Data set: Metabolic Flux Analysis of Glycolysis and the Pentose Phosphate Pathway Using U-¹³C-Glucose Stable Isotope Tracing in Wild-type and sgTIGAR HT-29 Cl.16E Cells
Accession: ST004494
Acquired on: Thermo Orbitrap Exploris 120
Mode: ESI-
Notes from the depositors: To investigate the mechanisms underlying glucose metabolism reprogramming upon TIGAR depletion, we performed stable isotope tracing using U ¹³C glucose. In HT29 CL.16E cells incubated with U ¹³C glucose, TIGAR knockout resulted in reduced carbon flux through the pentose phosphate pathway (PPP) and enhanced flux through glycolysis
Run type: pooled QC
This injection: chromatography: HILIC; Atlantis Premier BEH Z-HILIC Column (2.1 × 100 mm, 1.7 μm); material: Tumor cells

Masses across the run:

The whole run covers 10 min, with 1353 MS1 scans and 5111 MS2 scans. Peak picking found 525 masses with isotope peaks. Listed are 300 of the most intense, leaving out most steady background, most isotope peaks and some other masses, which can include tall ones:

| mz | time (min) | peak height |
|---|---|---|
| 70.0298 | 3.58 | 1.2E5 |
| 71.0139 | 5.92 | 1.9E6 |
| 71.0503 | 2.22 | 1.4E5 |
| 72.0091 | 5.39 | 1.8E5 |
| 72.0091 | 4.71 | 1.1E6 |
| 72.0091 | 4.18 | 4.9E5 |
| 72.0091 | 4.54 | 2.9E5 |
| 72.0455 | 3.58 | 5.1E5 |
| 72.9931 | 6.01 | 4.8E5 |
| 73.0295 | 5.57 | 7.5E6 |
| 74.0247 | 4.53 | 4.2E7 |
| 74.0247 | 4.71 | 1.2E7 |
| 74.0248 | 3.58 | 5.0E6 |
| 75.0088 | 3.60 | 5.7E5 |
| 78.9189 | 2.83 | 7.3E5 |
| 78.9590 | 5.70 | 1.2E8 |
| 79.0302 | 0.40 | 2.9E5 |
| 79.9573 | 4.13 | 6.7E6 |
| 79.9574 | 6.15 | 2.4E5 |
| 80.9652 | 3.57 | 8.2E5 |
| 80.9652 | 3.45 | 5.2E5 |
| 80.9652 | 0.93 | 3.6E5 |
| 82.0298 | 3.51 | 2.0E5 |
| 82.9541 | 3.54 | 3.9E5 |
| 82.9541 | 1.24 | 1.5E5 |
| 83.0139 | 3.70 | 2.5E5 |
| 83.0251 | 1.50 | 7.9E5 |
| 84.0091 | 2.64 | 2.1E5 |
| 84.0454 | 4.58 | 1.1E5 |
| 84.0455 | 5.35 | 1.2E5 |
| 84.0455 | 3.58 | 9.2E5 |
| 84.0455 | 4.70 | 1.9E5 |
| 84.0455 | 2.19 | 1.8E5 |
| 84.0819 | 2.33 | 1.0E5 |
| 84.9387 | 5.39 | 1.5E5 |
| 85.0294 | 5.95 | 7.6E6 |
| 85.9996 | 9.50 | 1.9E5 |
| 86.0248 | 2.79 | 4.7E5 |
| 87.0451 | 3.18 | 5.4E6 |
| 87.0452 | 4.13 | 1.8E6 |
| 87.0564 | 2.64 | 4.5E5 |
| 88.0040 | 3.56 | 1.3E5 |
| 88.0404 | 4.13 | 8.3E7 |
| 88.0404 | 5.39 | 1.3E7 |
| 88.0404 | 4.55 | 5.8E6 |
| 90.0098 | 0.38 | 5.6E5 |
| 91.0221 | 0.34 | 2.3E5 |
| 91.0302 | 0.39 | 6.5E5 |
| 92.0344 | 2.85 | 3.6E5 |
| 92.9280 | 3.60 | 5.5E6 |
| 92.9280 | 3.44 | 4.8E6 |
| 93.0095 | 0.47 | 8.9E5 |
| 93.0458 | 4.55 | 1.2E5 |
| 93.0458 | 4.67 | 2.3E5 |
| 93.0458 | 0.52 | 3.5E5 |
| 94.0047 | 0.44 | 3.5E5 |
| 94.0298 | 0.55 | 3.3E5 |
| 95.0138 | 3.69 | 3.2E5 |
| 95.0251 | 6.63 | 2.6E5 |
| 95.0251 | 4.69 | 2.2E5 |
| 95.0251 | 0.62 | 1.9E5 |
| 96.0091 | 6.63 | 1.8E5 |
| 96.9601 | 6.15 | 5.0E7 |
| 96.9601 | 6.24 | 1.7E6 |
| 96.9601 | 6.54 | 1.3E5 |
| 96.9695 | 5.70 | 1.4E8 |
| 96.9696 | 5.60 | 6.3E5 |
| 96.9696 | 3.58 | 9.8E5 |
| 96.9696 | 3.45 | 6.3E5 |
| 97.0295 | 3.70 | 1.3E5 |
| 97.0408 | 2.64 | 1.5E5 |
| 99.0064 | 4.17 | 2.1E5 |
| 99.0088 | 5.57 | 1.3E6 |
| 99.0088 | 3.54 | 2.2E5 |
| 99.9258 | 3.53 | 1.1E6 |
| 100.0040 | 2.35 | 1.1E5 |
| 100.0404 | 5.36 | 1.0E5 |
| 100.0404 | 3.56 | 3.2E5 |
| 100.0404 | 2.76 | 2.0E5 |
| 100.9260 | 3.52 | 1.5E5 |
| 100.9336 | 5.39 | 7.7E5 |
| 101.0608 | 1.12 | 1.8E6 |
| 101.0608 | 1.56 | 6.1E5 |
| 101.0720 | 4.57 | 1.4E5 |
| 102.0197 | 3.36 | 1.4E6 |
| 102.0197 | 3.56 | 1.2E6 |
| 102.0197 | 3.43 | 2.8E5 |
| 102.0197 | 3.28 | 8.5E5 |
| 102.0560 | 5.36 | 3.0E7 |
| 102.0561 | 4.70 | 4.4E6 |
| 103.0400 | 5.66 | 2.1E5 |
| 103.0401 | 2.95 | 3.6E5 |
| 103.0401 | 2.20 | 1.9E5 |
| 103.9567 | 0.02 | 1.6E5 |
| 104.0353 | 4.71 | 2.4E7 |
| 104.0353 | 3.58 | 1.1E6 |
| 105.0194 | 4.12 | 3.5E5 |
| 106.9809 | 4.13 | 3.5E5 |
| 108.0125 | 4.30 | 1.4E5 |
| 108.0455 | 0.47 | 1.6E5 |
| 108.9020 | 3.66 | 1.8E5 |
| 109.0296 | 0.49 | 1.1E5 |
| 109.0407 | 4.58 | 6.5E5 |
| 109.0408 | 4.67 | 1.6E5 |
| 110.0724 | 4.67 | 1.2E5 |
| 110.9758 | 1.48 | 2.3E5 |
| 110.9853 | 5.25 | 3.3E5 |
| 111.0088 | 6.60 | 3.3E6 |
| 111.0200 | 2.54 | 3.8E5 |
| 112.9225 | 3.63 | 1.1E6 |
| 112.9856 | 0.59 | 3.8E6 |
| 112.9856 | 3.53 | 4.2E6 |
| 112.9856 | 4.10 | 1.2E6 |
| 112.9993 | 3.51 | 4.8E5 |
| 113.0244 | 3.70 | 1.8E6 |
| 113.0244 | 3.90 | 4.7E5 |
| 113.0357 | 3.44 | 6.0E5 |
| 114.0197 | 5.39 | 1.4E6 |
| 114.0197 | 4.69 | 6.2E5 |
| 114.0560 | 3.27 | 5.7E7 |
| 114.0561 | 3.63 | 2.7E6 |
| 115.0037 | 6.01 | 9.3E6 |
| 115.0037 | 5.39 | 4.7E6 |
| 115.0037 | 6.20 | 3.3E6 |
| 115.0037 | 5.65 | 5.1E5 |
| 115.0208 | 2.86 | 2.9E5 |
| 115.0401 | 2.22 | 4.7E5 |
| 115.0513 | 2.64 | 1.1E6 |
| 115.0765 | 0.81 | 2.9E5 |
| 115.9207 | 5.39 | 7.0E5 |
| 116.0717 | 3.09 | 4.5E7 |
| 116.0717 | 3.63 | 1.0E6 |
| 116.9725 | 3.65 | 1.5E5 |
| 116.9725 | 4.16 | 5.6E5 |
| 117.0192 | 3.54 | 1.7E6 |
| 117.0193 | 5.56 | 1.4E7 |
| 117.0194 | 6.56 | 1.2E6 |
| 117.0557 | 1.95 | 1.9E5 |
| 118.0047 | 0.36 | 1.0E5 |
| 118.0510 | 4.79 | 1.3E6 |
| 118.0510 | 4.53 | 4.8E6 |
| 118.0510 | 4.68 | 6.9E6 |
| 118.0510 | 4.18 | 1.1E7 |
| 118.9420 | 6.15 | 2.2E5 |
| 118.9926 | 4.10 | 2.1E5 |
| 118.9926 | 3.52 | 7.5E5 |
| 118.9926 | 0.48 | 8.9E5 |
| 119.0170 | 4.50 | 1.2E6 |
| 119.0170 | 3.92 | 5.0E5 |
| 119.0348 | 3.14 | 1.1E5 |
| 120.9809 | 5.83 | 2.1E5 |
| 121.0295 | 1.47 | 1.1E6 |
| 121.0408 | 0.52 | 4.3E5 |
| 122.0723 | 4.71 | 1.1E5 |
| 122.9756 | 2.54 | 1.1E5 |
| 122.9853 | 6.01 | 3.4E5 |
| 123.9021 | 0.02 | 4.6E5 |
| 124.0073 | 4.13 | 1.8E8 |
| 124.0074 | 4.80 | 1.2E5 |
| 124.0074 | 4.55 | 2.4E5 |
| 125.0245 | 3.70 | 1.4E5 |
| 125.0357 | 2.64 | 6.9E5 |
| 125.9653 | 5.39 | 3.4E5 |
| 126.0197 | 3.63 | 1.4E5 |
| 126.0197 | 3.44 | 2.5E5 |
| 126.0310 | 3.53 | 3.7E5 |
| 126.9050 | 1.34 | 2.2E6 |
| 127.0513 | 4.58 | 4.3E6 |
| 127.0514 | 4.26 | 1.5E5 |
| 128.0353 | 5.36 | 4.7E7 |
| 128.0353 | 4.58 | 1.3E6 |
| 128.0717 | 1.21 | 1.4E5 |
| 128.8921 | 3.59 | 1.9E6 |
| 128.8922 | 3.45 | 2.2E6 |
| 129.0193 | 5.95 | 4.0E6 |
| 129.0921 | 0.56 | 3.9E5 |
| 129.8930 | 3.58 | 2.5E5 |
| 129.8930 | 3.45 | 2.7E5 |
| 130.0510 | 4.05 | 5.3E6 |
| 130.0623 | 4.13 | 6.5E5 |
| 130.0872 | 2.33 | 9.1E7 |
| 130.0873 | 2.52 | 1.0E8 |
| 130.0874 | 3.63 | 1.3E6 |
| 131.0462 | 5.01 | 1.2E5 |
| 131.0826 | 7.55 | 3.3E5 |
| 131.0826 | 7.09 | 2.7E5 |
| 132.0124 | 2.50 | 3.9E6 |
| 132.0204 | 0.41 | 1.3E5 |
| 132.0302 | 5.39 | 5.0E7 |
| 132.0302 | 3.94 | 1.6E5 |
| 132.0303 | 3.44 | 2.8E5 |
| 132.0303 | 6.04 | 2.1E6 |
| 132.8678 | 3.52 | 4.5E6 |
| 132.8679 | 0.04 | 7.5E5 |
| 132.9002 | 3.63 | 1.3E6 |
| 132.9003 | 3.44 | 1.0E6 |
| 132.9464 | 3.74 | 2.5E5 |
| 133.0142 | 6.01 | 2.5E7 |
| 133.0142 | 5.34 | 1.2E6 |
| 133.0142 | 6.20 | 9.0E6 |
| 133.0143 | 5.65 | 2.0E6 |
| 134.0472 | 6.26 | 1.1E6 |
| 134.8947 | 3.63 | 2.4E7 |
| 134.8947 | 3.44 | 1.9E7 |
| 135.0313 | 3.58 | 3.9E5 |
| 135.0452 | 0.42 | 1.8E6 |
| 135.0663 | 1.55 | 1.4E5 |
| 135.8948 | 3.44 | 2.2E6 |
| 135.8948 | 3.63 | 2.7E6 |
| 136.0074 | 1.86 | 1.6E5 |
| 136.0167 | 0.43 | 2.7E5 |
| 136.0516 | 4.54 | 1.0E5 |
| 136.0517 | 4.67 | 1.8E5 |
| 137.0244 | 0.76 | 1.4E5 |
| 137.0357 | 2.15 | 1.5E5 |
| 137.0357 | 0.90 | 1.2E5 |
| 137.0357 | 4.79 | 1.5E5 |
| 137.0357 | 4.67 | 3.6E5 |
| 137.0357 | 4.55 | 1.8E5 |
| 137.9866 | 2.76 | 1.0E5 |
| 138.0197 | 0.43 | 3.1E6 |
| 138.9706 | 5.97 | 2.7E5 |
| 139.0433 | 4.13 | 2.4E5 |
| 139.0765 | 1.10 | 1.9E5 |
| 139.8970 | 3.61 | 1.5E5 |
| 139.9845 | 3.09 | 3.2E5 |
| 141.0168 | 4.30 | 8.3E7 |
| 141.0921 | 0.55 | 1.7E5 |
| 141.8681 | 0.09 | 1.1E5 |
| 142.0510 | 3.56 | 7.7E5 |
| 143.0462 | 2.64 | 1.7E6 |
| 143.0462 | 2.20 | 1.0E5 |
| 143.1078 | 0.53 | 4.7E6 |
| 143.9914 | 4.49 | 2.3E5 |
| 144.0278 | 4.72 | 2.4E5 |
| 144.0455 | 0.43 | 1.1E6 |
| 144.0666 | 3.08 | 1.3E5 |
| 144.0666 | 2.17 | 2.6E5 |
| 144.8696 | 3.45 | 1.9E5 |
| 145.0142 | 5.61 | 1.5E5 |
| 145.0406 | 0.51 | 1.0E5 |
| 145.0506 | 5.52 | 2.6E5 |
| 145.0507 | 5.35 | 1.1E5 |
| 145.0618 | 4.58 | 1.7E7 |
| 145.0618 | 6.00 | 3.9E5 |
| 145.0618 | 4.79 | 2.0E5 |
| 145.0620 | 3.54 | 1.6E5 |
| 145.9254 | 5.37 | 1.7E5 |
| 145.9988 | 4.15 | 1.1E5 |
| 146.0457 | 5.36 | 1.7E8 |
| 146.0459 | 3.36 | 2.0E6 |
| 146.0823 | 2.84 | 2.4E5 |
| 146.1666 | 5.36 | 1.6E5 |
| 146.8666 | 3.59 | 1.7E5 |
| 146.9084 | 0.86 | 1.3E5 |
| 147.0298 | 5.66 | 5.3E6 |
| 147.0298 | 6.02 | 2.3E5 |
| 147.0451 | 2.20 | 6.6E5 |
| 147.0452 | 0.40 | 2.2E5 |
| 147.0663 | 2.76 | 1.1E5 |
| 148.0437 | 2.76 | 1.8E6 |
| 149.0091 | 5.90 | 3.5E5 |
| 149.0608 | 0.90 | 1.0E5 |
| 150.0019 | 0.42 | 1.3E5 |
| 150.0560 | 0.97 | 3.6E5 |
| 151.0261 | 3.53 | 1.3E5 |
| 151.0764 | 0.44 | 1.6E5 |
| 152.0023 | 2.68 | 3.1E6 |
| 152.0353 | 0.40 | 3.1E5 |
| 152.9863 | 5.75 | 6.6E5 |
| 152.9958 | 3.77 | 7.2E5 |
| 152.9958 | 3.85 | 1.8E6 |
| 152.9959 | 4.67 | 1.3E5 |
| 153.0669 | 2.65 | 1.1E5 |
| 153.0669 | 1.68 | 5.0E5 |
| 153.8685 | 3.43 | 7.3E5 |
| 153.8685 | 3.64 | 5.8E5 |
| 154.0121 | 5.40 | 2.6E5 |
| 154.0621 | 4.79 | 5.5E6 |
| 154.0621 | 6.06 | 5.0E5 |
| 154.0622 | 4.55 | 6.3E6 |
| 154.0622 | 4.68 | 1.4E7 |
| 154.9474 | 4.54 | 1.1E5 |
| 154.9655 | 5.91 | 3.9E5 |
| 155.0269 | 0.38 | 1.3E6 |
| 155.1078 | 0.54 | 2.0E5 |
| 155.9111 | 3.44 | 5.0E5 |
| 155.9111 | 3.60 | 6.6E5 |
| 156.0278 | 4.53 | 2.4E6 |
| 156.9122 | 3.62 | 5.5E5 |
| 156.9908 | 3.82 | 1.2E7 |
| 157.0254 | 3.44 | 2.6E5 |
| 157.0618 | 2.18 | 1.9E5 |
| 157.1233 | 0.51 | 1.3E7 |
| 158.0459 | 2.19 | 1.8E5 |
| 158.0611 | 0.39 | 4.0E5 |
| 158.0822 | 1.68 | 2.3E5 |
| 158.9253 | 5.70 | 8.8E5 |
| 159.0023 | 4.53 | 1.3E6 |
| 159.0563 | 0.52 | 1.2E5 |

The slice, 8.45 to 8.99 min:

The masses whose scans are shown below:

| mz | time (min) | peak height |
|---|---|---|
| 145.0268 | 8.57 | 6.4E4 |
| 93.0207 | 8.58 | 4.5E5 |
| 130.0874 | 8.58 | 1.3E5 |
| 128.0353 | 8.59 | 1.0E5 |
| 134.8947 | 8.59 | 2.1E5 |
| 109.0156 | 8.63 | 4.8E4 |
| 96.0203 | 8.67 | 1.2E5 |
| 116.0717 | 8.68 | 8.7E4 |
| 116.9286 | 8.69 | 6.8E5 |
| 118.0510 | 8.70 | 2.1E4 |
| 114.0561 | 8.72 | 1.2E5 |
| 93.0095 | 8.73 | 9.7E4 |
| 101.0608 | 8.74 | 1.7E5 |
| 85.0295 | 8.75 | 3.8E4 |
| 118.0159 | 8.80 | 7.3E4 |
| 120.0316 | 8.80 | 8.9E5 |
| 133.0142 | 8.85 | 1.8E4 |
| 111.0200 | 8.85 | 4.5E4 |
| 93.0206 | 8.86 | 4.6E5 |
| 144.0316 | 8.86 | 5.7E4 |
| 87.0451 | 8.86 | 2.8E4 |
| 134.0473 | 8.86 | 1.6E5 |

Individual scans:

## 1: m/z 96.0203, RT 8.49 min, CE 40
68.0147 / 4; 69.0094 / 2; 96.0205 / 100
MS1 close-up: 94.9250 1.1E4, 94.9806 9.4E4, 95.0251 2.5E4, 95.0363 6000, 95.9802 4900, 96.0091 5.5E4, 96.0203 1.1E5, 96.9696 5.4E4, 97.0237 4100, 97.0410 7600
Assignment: Ion C3H2N3O-, likely [M-H]- of C3H3N3O; structure open.

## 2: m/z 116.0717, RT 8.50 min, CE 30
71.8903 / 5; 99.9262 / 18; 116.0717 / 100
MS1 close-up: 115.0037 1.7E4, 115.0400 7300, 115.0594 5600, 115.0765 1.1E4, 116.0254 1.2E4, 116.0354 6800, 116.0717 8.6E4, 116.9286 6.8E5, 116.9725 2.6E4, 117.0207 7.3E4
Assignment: Tentative composition C5H10NO2-. A better scan would help confirm this.

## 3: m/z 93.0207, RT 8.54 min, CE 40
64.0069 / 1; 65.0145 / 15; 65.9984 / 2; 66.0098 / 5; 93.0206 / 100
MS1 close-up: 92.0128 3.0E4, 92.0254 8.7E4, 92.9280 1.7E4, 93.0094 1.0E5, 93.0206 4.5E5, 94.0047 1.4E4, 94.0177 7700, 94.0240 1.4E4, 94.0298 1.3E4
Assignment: Ion C3HN4-, likely [M-H]- of C3H2N4; structure open.

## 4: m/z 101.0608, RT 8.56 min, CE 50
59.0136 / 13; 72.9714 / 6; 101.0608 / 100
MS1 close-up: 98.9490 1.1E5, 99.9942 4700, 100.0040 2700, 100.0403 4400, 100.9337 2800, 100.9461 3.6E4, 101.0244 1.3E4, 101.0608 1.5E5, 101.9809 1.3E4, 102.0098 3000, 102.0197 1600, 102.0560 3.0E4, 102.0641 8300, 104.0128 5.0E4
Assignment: Ion C5H9O2-, likely [M-H]- of C5H10O2; structure open. A better scan would help confirm this. (p = 0.73).
Peak formulas, by exact mass: m/z 59.0136 C2H3O2- loss of C3H6; m/z 101.0608 precursor
Possible structures for C5H10O2 [M-H]- (probability): Methyl isobutyrate, COC(=O)C(C)C (0.10); not listed (0.90)

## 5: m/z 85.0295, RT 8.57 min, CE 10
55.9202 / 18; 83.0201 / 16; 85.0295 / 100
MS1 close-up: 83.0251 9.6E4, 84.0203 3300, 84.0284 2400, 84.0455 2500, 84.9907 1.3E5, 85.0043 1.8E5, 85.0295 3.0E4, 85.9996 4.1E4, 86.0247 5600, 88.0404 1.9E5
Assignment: The ion is C4H5O2-. May be an in-source fragment. The spectrum may be mixed.

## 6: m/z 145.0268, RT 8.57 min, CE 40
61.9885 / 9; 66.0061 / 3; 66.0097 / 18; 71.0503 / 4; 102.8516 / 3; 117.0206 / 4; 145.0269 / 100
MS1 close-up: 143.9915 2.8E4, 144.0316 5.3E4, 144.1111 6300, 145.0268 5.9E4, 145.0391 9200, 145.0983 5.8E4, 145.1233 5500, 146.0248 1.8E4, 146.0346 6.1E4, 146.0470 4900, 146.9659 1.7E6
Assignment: Tentative composition C5HN6-. A better scan would help confirm this. The spectrum may be mixed.

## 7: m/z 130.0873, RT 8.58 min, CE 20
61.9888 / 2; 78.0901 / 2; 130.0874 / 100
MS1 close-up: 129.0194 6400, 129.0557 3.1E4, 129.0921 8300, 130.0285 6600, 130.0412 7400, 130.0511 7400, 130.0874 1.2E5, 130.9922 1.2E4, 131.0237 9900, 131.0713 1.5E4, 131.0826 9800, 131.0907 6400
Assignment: Tentative composition C6H12NO2-. A better scan would help confirm this.

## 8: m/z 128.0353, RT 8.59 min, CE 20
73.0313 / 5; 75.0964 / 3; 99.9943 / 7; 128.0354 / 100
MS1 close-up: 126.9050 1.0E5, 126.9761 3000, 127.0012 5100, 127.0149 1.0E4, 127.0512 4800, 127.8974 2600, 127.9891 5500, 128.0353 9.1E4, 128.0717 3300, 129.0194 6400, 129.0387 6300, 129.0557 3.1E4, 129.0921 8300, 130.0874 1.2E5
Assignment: Tentative composition C5H6NO3-.

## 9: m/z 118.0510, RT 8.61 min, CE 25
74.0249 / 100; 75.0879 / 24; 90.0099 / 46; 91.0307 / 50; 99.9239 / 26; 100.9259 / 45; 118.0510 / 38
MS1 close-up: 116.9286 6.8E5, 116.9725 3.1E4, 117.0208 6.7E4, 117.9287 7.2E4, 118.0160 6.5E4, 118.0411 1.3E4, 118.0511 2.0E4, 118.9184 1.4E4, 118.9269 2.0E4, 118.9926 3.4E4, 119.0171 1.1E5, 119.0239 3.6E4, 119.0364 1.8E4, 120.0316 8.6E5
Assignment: [M-H]- of C4H9NO3; best candidate, uncertain: threonine, CC(O)C(N)C(=O)O. The spectrum may be mixed.

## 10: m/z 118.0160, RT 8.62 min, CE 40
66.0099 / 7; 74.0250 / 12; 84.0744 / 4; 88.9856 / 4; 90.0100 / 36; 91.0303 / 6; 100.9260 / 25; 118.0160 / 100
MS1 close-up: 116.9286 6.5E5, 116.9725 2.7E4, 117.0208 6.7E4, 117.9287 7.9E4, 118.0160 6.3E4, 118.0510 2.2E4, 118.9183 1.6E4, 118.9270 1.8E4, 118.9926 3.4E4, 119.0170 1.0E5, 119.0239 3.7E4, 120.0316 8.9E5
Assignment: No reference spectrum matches. No confident formula. Mass differences fit CO2 to 74.0250. Low-mass fragments fit 74.0250 C2H4NO2-. The spectrum may be mixed.

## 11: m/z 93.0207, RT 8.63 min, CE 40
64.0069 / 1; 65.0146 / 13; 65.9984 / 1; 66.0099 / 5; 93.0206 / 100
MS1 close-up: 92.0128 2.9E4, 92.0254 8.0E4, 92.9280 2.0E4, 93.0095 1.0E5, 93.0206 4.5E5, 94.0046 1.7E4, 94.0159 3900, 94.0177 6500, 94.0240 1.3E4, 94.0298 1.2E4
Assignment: Ion C3HN4-, likely [M-H]- of C3H2N4; structure open.

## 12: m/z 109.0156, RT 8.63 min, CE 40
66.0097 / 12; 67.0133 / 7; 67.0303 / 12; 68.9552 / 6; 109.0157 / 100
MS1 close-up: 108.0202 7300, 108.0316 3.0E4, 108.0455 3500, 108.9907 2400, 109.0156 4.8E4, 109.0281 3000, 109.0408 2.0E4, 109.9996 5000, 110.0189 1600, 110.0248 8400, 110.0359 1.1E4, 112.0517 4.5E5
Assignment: Ion C3HN4O-, likely [M-H]- of C3H2N4O; structure open.

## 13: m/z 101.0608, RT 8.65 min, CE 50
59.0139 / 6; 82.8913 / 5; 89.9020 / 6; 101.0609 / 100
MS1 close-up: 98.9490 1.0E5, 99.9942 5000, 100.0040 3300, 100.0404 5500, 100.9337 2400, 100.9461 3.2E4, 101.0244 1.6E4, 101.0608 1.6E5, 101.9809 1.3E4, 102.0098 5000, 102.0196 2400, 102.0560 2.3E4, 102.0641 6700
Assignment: Ion C5H9O2-, likely [M-H]- of C5H10O2; structure open.

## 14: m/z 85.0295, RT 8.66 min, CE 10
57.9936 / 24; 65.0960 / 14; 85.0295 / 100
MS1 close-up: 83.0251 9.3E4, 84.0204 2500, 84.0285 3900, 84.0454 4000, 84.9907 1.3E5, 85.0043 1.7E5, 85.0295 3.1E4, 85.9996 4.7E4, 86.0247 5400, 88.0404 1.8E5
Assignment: Tentative composition C4H5O2-. May be an in-source fragment. The spectrum may be mixed.

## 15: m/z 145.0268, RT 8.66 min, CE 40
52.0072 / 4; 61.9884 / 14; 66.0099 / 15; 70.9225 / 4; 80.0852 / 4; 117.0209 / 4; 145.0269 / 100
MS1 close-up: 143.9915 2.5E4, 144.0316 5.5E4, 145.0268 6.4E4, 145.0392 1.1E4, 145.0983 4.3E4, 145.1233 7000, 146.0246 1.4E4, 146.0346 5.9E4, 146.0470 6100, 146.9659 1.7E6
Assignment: Tentative composition C5HN6-. A better scan would help confirm this. The spectrum may be mixed.

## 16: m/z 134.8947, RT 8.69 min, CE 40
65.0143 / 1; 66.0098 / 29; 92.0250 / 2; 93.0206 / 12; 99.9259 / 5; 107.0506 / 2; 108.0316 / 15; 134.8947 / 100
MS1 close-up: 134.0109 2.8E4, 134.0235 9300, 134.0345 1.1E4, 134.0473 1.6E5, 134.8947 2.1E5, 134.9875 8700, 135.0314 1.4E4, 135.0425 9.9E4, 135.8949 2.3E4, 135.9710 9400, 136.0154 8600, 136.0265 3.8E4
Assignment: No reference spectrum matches. No confident formula.

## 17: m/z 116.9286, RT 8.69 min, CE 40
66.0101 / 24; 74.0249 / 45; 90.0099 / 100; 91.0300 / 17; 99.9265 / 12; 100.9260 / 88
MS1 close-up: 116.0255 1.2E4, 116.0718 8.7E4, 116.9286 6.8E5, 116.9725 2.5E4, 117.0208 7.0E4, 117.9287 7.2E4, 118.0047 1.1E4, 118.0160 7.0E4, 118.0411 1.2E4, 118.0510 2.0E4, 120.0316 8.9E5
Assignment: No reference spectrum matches. No confident formula.

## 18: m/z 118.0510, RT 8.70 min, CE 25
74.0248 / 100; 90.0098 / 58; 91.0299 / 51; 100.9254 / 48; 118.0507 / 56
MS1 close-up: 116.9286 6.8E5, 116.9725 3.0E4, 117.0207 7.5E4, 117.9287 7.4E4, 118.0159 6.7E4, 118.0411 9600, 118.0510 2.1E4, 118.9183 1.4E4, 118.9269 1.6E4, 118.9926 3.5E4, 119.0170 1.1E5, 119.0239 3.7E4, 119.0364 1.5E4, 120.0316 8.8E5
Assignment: [M-H]- of C4H9NO3; best candidate, uncertain: threonine, CC(O)C(N)C(=O)O. The spectrum may be mixed.

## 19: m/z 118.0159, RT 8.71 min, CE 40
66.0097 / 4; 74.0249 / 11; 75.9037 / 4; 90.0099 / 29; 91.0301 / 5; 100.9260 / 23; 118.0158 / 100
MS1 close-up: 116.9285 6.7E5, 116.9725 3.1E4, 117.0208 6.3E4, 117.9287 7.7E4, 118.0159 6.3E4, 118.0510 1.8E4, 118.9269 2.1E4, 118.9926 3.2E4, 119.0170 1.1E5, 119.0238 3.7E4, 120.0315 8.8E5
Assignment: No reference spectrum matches. No confident formula. Low-mass fragments fit 74.0249 C2H4NO2-. The spectrum may be mixed.

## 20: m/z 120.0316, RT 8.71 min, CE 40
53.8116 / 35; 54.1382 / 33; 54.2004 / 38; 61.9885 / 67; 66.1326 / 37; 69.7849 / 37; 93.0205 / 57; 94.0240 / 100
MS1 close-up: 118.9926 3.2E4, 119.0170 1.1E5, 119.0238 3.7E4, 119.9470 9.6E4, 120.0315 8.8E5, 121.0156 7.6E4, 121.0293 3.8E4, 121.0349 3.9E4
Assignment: Tentative composition C4H2N5-. A better scan would help confirm this. Much of the strong signal is not assigned to this ion.

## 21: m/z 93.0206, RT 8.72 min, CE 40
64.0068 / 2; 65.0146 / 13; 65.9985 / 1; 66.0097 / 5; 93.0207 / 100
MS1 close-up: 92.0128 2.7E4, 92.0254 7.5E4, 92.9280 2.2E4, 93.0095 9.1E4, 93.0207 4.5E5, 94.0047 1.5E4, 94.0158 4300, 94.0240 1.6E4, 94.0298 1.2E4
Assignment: Ion C3HN4-, likely [M-H]- of C3H2N4; structure open.

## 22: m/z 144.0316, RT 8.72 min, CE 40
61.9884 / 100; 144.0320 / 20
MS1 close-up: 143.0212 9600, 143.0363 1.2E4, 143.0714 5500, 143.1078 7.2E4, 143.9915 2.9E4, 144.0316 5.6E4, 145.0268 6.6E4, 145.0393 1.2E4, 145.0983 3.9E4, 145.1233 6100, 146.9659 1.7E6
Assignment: Tentative composition C6H2N5-. Much of the strong signal is not assigned to this ion. The spectrum may be mixed.

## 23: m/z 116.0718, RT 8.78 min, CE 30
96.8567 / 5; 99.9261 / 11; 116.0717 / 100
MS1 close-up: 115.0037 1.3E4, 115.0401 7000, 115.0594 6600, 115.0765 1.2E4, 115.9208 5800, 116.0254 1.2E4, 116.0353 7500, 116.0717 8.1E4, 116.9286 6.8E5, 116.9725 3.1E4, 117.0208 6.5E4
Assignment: The ion is C5H10NO2-. A better scan would help confirm this.

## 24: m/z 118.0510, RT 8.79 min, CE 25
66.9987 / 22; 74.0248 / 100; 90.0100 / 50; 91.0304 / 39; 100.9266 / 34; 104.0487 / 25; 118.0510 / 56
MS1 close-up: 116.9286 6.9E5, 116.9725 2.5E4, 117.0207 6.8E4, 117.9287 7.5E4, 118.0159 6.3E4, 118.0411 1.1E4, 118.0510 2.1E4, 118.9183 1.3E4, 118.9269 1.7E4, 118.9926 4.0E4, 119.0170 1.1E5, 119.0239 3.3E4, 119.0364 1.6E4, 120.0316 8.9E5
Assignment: [M-H]- of C4H9NO3; best candidate, uncertain: threonine, CC(O)C(N)C(=O)O. The spectrum may be mixed.

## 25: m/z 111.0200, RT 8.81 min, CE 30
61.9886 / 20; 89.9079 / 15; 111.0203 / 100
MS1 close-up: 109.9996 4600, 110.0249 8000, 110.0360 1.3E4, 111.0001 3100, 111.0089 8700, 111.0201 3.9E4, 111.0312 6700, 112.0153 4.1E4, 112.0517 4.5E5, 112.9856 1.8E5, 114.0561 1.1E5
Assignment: The ion is C4H3N2O2-. This ion alone may not settle the call.

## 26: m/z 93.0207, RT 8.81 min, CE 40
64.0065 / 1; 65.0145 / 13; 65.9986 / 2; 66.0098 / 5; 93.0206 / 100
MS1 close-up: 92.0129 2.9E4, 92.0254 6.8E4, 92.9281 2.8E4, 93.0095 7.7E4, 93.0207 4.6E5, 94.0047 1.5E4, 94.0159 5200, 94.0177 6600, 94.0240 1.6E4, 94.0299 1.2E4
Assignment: Ion C3HN4-, likely [M-H]- of C3H2N4; structure open.

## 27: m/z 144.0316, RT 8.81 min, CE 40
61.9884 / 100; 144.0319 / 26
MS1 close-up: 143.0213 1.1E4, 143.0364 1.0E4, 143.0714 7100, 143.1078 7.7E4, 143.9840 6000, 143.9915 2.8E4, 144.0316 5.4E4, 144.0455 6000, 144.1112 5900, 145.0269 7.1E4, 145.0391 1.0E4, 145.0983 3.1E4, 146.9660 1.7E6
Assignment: Tentative composition C6H2N5-. Much of the strong signal is not assigned to this ion. The spectrum may be mixed.

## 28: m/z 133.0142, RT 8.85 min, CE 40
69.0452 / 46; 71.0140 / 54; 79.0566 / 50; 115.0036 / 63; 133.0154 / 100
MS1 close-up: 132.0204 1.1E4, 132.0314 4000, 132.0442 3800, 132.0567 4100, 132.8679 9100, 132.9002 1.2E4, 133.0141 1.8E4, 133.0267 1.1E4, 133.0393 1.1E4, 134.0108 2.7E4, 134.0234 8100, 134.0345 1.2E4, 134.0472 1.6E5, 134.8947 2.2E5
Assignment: The ion is C4H5O5-. (p = 1.00).
Peak formulas, by exact mass: m/z 71.0140 C3H3O2- loss of CH2O3; m/z 115.0036 C4H3O4- loss of H2O; m/z 133.0154 precursor

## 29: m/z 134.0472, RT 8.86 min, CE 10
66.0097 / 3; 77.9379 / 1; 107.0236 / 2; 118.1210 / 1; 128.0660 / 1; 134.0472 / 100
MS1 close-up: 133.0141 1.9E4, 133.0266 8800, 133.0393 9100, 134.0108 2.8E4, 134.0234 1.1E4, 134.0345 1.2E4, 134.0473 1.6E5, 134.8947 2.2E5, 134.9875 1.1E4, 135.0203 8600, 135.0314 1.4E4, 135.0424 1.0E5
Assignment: The ion is C5H4N5-. (p = 0.96)

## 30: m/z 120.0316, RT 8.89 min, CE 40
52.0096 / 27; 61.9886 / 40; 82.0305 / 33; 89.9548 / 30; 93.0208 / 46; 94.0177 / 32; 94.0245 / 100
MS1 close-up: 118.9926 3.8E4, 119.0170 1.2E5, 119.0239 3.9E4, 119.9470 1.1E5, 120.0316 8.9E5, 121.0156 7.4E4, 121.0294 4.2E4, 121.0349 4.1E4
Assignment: Tentative composition C4H2N5-. Much of the strong signal is not assigned to this ion.

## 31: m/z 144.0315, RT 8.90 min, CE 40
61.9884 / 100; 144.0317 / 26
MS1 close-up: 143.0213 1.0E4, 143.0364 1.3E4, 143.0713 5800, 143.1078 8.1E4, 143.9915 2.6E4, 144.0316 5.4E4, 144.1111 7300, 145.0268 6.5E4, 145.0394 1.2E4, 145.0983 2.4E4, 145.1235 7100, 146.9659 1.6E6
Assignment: Tentative composition C6H2N5-. Much of the strong signal is not assigned to this ion. The spectrum may be mixed.

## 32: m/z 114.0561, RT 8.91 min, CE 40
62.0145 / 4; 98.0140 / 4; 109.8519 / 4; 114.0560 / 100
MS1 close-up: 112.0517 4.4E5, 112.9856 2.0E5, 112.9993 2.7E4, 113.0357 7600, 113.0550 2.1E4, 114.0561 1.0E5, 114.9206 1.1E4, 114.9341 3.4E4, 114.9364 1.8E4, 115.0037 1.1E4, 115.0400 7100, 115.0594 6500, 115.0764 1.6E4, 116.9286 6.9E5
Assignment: Tentative composition C5H8NO2-.

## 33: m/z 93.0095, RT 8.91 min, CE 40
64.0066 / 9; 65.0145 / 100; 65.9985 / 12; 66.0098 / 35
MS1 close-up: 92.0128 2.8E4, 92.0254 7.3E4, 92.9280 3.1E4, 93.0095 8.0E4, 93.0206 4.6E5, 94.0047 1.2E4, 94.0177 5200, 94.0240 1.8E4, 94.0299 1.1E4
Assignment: Ion C4HN2O-, likely [M-H]- of C4H2N2O; structure open. (p = 0.97).
Peak formulas, by exact mass: m/z 65.0145 C3HN2- loss of CO; m/z 65.9985 C3NO- loss of HCN
Possible structures for C4H2N2O [M-H]- (probability): 2-(hydroxymethylidene)propanedinitrile, N#CC(C#N)=CO (0.29); not listed (0.71)

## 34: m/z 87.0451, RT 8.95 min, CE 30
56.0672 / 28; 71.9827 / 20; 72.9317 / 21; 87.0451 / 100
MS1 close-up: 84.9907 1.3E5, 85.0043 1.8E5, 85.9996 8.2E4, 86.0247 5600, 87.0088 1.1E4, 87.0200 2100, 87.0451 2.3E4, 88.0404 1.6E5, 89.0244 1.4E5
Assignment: Tentative composition C4H7O2-.

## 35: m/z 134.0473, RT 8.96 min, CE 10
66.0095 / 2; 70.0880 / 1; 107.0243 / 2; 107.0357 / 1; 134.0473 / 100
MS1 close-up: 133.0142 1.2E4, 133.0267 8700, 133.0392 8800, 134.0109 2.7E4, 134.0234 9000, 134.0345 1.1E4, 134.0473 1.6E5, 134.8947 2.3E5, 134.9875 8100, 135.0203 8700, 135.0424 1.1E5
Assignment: The ion is C5H4N5-. (p = 1.00).
Peak formulas, by exact mass: m/z 107.0357 C4H3N4- loss of HCN; m/z 134.0473 precursor

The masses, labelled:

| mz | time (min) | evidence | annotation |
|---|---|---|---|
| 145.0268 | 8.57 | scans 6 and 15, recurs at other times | tentatively C5HN6- (the spectrum may be mixed) (perhaps background, or a peak's tail) |
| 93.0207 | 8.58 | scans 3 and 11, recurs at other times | probably C3H2N4 [M-H]- (perhaps background, or a peak's tail) |
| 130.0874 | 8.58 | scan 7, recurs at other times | tentatively C6H12NO2- (perhaps background, or a peak's tail) |
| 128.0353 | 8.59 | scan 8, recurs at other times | tentatively C5H6NO3- (perhaps background, or a peak's tail) |
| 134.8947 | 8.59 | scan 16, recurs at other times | unknown (perhaps background, or a peak's tail) |
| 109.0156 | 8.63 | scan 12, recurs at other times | probably C3H2N4O [M-H]- (perhaps background, or a peak's tail) |
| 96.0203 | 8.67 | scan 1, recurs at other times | probably C3H3N3O [M-H]- (perhaps background, or a peak's tail) |
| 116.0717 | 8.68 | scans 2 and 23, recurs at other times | tentatively C5H10NO2- (perhaps background, or a peak's tail) |
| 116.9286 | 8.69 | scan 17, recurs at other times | unknown (perhaps background, or a peak's tail) |
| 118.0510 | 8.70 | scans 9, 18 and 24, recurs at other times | tentatively threonine, C4H9NO3 [M-H]- (the spectrum may be mixed) (perhaps background, or a peak's tail) |
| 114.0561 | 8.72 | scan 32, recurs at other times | tentatively C5H8NO2- (perhaps background, or a peak's tail) |
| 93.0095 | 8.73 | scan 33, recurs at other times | probably C4H2N2O [M-H]- (perhaps background, or a peak's tail) |
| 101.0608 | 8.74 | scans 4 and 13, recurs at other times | probably C5H10O2 [M-H]- (perhaps background, or a peak's tail) |
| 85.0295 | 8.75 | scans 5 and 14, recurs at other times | probably C4H5O2- (the spectrum may be mixed) (perhaps background, or a peak's tail) |
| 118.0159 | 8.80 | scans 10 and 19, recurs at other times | unknown (perhaps background, or a peak's tail) |
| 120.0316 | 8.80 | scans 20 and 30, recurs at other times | tentatively C4H2N5- (the spectrum may be mixed) (perhaps background, or a peak's tail) |
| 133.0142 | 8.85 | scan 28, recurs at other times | C4H5O5- (perhaps background, or a peak's tail) |
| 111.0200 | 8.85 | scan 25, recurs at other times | probably C4H3N2O2- (perhaps background, or a peak's tail) |
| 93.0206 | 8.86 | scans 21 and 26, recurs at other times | probably C3H2N4 [M-H]- (perhaps background, or a peak's tail) |
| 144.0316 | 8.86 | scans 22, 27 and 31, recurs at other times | tentatively C6H2N5- (the spectrum may be mixed) (perhaps background, or a peak's tail) |
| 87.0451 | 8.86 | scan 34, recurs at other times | tentatively C4H7O2- (perhaps background, or a peak's tail) |
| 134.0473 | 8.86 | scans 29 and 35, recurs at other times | C5H4N5- (perhaps background, or a peak's tail) |